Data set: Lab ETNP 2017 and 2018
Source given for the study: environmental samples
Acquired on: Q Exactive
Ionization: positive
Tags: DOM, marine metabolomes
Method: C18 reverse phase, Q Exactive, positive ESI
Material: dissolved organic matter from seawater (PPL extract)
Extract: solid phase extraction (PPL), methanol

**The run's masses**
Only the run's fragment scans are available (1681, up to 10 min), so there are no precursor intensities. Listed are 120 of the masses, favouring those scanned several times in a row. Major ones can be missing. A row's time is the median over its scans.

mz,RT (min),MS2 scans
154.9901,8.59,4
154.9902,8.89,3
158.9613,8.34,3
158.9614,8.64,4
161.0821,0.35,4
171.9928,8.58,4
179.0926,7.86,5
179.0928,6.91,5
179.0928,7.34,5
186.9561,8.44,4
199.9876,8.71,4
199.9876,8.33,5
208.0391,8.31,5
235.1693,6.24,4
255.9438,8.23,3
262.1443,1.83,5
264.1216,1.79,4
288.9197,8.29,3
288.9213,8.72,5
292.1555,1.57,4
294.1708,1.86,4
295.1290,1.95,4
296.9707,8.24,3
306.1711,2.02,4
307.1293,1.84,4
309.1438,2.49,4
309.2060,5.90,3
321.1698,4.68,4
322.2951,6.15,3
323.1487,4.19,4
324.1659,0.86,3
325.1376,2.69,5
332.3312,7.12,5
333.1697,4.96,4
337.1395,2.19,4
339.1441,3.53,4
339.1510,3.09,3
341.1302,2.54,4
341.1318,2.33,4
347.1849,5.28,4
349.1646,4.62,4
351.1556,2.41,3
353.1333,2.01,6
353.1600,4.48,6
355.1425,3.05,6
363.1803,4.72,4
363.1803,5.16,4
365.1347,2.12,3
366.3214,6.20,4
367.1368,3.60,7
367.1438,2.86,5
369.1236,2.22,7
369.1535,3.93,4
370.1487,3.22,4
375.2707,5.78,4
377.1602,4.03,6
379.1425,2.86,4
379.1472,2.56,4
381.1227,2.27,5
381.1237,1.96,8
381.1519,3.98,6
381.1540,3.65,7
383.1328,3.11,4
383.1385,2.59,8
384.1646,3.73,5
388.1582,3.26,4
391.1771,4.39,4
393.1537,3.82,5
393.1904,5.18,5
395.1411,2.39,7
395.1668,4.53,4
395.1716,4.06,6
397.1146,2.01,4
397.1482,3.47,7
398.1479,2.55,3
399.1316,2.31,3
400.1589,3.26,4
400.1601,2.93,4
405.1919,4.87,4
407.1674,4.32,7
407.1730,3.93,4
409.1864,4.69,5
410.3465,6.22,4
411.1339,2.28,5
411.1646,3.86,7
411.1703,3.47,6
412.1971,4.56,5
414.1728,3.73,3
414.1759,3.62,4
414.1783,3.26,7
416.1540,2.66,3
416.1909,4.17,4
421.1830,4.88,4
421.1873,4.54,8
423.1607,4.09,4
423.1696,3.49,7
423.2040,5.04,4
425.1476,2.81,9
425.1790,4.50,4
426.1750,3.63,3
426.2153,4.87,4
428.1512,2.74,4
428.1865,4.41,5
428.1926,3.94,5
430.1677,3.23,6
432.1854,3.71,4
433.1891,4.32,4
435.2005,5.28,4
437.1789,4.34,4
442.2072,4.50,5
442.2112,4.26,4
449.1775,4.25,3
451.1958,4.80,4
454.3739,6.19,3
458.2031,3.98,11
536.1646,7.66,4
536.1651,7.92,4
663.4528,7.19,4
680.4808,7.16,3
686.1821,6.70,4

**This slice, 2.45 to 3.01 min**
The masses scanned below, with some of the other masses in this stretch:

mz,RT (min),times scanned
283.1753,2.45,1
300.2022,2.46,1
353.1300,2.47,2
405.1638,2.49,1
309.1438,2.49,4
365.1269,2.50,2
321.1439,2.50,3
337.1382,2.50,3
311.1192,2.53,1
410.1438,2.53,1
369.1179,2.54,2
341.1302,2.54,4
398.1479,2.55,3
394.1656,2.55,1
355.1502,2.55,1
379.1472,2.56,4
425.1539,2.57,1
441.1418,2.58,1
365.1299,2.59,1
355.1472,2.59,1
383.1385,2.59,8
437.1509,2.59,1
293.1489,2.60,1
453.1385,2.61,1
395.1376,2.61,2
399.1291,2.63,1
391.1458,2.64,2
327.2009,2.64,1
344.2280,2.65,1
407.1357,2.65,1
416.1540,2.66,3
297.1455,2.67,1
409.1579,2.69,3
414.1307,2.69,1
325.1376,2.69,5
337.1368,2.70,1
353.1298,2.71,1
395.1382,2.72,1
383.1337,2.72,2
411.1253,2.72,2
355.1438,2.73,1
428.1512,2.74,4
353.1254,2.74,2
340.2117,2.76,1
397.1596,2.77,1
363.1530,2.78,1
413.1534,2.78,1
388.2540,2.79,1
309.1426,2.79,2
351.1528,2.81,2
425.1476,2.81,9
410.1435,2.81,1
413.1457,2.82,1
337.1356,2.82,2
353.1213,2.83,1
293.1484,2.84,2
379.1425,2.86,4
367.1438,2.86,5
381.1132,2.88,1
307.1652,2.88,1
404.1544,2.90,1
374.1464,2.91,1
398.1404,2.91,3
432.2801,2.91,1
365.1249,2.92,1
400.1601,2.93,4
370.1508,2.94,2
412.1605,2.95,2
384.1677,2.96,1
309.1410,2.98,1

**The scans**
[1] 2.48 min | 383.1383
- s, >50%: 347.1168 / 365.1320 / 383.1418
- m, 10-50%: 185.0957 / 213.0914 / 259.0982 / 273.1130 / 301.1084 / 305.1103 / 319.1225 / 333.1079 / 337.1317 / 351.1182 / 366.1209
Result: Probably not a sample metabolite as such: calcium adduct ion, CaC12H29N3O6S+. (p = 0.73)

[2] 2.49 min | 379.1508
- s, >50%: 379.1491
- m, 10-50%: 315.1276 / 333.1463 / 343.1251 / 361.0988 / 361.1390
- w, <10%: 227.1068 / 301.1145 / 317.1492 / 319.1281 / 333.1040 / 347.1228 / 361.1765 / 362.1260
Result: Tentative composition C18H23N2O7+. A better scan would help confirm this. (p = 0.61).
Peak assignments:
227.1068: C15H15O2+
301.1145: C13H19NO7+•
317.1492: C17H21N2O4+ (loss of CH2O3)
319.1281: C16H19N2O5+ (loss of C2H4O2)
347.1228: C17H19N2O6+ (loss of CH4O)
361.1390: C18H21N2O6+ (loss of H2O)
379.1491: C18H23N2O7+ precursor

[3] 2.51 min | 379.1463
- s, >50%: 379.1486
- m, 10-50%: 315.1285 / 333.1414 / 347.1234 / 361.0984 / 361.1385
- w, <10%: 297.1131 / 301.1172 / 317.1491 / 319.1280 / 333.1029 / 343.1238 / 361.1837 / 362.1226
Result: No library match. No confident formula. Neutral losses: CH2O2 to 333.1414.

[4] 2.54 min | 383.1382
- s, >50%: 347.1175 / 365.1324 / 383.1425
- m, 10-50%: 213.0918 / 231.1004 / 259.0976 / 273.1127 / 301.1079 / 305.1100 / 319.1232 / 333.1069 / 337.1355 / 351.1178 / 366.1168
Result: Probably not a sample metabolite as such: calcium adduct ion, CaC12H29N3O6S+. (p = 0.73)

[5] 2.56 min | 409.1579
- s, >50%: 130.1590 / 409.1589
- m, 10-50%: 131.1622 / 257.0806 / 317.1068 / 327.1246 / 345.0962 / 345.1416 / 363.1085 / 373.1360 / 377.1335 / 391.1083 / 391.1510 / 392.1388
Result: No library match. No confident formula. Neutral losses: 2 H2O to 373.1360, CH2O2 + H2O to 345.1416. By mass alone: 130.1590 C8H20N+.

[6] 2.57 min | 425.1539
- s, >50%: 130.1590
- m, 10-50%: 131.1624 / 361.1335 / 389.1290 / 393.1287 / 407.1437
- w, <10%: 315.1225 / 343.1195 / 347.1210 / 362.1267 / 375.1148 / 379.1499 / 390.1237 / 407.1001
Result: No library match. Formula candidates: C23H25N2O4S+, score 0.11. Neutral losses: H2O to 407.1437, CH4O to 393.1287. By mass alone: 130.1590 C8H20N+.

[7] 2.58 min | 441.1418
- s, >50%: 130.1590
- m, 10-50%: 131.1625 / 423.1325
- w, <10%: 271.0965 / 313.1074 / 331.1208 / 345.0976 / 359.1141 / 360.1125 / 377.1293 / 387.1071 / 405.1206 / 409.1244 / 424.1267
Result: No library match. Formula candidates: C24H22N2NaO5+, score 0.32. Neutral losses: H2O to 423.1325. By mass alone: 130.1590 C8H20N+.

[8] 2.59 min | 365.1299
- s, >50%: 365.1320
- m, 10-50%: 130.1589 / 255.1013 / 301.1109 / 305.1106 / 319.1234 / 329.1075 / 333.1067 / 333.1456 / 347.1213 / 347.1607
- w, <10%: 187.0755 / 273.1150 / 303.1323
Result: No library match. No confident formula. By mass alone: 130.1589 C8H20N+.

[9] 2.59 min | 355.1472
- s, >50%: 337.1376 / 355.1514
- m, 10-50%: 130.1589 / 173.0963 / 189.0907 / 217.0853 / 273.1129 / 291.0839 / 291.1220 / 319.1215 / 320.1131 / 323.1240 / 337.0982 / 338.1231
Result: Probably not a sample metabolite as such: calcium adduct ion, CaC13H31O6S+. A better scan would help confirm this. (p = 0.64)

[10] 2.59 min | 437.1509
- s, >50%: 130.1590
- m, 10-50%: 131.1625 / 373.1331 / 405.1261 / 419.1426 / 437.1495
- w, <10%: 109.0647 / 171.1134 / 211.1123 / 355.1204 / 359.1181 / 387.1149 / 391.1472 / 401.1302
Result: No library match. Formula candidates: C19H26ClN6O2S+, score 0.08. By mass alone: 171.1134 C8H15N2O2+, 130.1590 C8H20N+.

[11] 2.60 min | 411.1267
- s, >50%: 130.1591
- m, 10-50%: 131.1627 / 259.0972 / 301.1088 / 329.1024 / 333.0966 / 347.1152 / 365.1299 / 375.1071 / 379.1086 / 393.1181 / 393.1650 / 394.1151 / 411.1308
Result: Tentative composition C19H23O10+. A better scan would help confirm this.

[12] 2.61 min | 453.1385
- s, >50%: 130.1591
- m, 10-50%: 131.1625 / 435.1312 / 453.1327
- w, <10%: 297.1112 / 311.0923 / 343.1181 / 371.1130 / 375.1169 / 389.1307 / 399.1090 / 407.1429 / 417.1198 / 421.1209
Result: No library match. No confident formula. By mass alone: 130.1591 C8H20N+.

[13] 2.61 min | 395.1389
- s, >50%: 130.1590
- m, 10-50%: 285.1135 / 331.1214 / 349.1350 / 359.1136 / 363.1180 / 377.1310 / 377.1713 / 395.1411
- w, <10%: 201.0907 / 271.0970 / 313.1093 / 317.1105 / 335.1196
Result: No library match. No confident formula. By mass alone: 130.1590 C8H20N+.

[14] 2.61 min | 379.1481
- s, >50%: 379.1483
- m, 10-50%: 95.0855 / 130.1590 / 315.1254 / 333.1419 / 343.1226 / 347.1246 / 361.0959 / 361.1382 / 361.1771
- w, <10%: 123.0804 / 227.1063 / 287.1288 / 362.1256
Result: Tentative composition C18H23N2O7+. A better scan would help confirm this. (p = 0.52).
Peak assignments:
95.0855: C7H11+
123.0804: C8H11O+
227.1063: C15H15O2+
287.1288: C17H19O4+ (loss of CH4N2O3)
347.1246: C17H19N2O6+ (loss of CH4O)
361.1382: C18H21N2O6+ (loss of H2O)
379.1483: C18H23N2O7+ precursor

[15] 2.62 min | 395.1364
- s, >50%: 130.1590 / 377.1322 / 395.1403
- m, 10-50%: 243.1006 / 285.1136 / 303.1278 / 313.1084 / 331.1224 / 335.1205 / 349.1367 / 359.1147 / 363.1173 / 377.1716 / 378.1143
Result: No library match. No confident formula. Neutral losses: 2 H2O to 359.1147. By mass alone: 130.1590 C8H20N+.

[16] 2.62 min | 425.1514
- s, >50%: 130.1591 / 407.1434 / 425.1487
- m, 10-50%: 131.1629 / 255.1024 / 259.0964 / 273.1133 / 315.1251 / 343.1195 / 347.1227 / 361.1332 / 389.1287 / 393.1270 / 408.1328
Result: Likely metal adduct ion. (p = 0.50)

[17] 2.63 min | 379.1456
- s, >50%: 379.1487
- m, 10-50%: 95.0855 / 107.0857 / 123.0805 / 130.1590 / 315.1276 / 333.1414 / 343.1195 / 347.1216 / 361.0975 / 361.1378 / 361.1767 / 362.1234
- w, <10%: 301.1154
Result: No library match. No confident formula. By mass alone: 130.1590 C8H20N+, 123.0805 C8H11O+, 107.0857 C8H11+, 95.0855 C7H11+.

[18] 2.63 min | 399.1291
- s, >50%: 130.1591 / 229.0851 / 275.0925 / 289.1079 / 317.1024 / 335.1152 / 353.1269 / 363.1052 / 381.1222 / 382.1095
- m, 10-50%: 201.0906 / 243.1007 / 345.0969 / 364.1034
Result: Probably not a sample metabolite as such: calcium adduct ion, CaC15H28O8Na+. (p = 0.84)

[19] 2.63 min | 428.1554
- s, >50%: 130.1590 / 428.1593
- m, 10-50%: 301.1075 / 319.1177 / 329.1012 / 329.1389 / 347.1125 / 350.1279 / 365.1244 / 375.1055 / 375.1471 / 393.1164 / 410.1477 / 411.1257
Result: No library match. No confident formula. By mass alone: 130.1590 C8H20N+.

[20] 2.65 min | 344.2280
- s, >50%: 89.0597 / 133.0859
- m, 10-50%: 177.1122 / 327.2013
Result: [M+NH4]+ of C14H30O8: heptaethylene glycol, OCCOCCOCCOCCOCCOCCOCCO. (p = 0.96). Class: Organooxygen compounds.
Peak assignments:
89.0597: C4H9O2+
133.0859: C6H13O3+
177.1122: C8H17O4+
327.2013: C14H31O8+ (loss of NH3)
Chance of each structure for C14H30O8 [M+NH4]+:
0.96 heptaethylene glycol, OCCOCCOCCOCCOCCOCCOCCO
0.04 not listed

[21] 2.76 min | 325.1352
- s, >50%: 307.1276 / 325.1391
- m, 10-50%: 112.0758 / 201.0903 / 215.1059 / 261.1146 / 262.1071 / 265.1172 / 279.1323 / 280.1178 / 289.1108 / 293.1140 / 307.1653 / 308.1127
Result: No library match. No confident formula. By mass alone: 112.0758 C6H10NO+.

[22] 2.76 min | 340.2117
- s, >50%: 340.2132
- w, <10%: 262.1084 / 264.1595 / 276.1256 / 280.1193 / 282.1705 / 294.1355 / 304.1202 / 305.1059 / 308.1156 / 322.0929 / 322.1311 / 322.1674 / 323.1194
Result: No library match. No confident formula.

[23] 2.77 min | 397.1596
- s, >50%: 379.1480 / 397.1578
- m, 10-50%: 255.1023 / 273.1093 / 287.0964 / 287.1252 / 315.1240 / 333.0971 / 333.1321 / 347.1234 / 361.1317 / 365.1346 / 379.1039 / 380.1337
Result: Probably not a sample metabolite as such: calcium adduct ion, CaC15H33O7S+. (p = 0.68)

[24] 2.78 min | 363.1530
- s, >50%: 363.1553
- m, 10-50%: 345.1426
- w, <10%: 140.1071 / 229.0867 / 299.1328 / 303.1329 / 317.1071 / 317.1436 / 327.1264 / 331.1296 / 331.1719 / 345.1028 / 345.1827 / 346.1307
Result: Tentative composition C18H23N2O6+.

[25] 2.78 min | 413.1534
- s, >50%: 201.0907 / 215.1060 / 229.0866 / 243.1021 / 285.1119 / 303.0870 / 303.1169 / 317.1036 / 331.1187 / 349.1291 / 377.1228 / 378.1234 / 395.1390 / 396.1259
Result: Probably not a sample metabolite as such: calcium adduct ion, CaC16H29N4O4S+. (p = 0.51)

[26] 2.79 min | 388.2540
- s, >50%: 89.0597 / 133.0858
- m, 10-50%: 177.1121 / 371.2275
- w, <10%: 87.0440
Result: [M+NH4]+ of C16H34O9: Octaethylene glycol, OCCOCCOCCOCCOCCOCCOCCOCCO. (p = 0.91). Class: Organooxygen compounds.
Peak assignments:
87.0440: C4H7O2+
89.0597: C4H9O2+
133.0858: C6H13O3+
177.1121: C8H17O4+
371.2275: C16H35O9+ (loss of NH3)
Chance of each structure for C16H34O9 [M+NH4]+:
0.91 Octaethylene glycol, OCCOCCOCCOCCOCCOCCOCCOCCO
0.09 not listed

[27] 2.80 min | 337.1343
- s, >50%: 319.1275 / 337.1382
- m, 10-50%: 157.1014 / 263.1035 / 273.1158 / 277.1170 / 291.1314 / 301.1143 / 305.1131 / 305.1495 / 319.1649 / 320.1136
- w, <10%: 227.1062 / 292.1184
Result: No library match. No confident formula. Neutral losses: 2 H2O to 301.1143. By mass alone: 157.1014 C12H13+.

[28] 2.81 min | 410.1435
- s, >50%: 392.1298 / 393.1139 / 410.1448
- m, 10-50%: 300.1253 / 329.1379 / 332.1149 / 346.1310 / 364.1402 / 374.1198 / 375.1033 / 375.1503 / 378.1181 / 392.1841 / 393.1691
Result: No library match. No confident formula. Neutral losses: CH4O to 378.1181.

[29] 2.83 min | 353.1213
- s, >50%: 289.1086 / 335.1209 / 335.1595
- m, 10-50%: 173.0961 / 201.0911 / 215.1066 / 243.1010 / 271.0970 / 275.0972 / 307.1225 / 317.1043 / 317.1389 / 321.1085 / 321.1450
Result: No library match. No confident formula.

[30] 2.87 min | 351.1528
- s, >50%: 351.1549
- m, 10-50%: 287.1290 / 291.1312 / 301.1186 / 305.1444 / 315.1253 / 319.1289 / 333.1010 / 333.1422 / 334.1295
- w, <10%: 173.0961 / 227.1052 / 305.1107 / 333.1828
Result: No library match. No confident formula. Neutral losses: H2O to 333.1422, C2H6O to 305.1107, C2H4O2 to 291.1312.

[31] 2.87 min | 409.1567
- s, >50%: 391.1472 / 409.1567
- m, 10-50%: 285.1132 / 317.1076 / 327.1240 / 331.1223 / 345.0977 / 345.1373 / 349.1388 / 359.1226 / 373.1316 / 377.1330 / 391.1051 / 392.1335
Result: Probably not a sample metabolite as such: calcium adduct ion, CaC14H31N3O6S+. (p = 0.69)

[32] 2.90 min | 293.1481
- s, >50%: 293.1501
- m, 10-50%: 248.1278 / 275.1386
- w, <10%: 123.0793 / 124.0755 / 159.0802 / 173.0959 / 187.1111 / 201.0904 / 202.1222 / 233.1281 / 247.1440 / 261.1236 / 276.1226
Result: C15H21N2O4+; most likely C15H20N2O4 as [M+H]+. No structure assigned. (p = 0.73).
Peak assignments:
124.0755: C7H10NO+
159.0802: C11H11O+
173.0959: C12H13O+
187.1111: C13H15O+
201.0904: C13H13O2+ (loss of C2H8N2O2)
202.1222: C13H16NO+ (loss of C2H5NO3)
233.1281: C13H17N2O2+ (loss of C2H4O2)
247.1440: C14H19N2O2+ (loss of CH2O2)
248.1278: C14H18NO3+ (loss of CH3NO)
261.1236: C14H17N2O3+ (loss of CH4O)
275.1386: C15H19N2O3+ (loss of H2O)
276.1226: C15H18NO4+ (loss of NH3)
293.1501: C15H21N2O4+ precursor
Chance of each structure for C15H20N2O4 [M+H]+:
0.06 Bripiodionen, CC(C)C1OC(=C2C(=O)C(CC(N)=O)N=C2O)C=CC1C
0.05 Epiderstatin, CC1CC(C)C(O)=NC1=CC(=O)CC1CC(=O)N=C(O)C1
0.89 not listed

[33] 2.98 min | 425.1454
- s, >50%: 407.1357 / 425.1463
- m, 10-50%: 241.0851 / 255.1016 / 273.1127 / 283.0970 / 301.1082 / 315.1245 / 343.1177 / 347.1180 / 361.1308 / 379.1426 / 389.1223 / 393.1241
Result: C20H25O10+; most likely C20H24O10 as [M+H]+. No structure assigned. A better scan would help confirm this. (p = 0.80).
Peak assignments:
241.0851: C15H13O3+
255.1016: C16H15O3+
273.1127: C16H17O4+
283.0970: C17H15O4+
343.1177: C19H19O6+
389.1223: C20H21O8+ (loss of 2 H2O)
425.1463: C20H25O10+ precursor

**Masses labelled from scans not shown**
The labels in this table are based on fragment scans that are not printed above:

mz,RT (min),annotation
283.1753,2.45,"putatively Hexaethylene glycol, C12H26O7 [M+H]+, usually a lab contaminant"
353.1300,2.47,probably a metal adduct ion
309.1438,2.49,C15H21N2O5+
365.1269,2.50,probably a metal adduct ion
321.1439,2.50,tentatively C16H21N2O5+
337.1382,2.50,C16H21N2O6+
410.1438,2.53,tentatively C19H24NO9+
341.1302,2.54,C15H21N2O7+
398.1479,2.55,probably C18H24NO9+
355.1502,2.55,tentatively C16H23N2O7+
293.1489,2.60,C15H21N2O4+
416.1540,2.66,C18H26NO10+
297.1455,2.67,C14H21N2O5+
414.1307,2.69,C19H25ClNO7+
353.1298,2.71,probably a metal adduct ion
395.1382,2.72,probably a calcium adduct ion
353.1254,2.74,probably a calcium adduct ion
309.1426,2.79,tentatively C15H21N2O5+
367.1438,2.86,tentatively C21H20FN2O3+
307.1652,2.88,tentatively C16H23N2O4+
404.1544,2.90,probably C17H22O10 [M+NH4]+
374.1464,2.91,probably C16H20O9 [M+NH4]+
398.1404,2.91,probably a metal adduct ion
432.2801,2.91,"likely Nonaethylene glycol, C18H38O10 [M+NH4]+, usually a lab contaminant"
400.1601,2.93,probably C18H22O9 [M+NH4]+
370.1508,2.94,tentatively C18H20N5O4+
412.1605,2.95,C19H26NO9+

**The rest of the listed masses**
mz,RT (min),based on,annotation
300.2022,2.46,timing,"probably [M+NH4]+ of the molecule that gives 283.1753 (putatively Hexaethylene glycol), usually a lab contaminant"
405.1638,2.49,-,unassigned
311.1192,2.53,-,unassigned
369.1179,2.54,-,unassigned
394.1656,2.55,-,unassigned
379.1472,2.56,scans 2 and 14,tentatively C18H23N2O7+
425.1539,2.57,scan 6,unassigned
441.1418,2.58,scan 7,unassigned
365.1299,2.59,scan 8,unassigned
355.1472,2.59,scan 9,probably a calcium adduct ion
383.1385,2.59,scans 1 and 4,probably a calcium adduct ion
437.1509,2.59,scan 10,unassigned
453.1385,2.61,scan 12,unassigned
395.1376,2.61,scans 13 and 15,unassigned
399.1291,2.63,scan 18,probably a calcium adduct ion
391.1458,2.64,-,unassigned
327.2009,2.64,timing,"probably [M+H]+ of the molecule that gives 344.2280 (heptaethylene glycol), usually a lab contaminant"
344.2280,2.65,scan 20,"heptaethylene glycol, C14H30O8 [M+NH4]+, usually a lab contaminant"
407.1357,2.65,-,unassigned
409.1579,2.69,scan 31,probably a calcium adduct ion
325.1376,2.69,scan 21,unassigned
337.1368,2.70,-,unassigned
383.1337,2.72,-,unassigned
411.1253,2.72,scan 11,tentatively C19H23O10+
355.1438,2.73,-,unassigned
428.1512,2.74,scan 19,unassigned
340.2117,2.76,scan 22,unassigned
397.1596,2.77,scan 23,probably a calcium adduct ion
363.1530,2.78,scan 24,tentatively C18H23N2O6+
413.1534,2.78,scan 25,probably a calcium adduct ion
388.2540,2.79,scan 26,"Octaethylene glycol, C16H34O9 [M+NH4]+, usually a lab contaminant"
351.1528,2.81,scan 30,unassigned
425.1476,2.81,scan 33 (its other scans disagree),probably C20H24O10 [M+H]+
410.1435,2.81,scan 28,unassigned
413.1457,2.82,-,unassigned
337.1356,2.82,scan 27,unassigned
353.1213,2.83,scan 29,unassigned
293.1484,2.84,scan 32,probably C15H20N2O4 [M+H]+
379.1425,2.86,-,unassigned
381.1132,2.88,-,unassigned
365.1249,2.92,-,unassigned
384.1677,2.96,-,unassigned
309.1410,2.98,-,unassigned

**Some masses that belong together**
- At 2.45 min, 2 masses probably come from one molecule, putatively Hexaethylene glycol (C12H26O7), usually a lab contaminant: 283.1753 [M+H]+ and 300.2022 [M+NH4]+.
- At 2.65 min, 2 masses probably come from one molecule, heptaethylene glycol (C14H30O8), usually a lab contaminant: 344.2280 [M+NH4]+ and 327.2009 [M+H]+.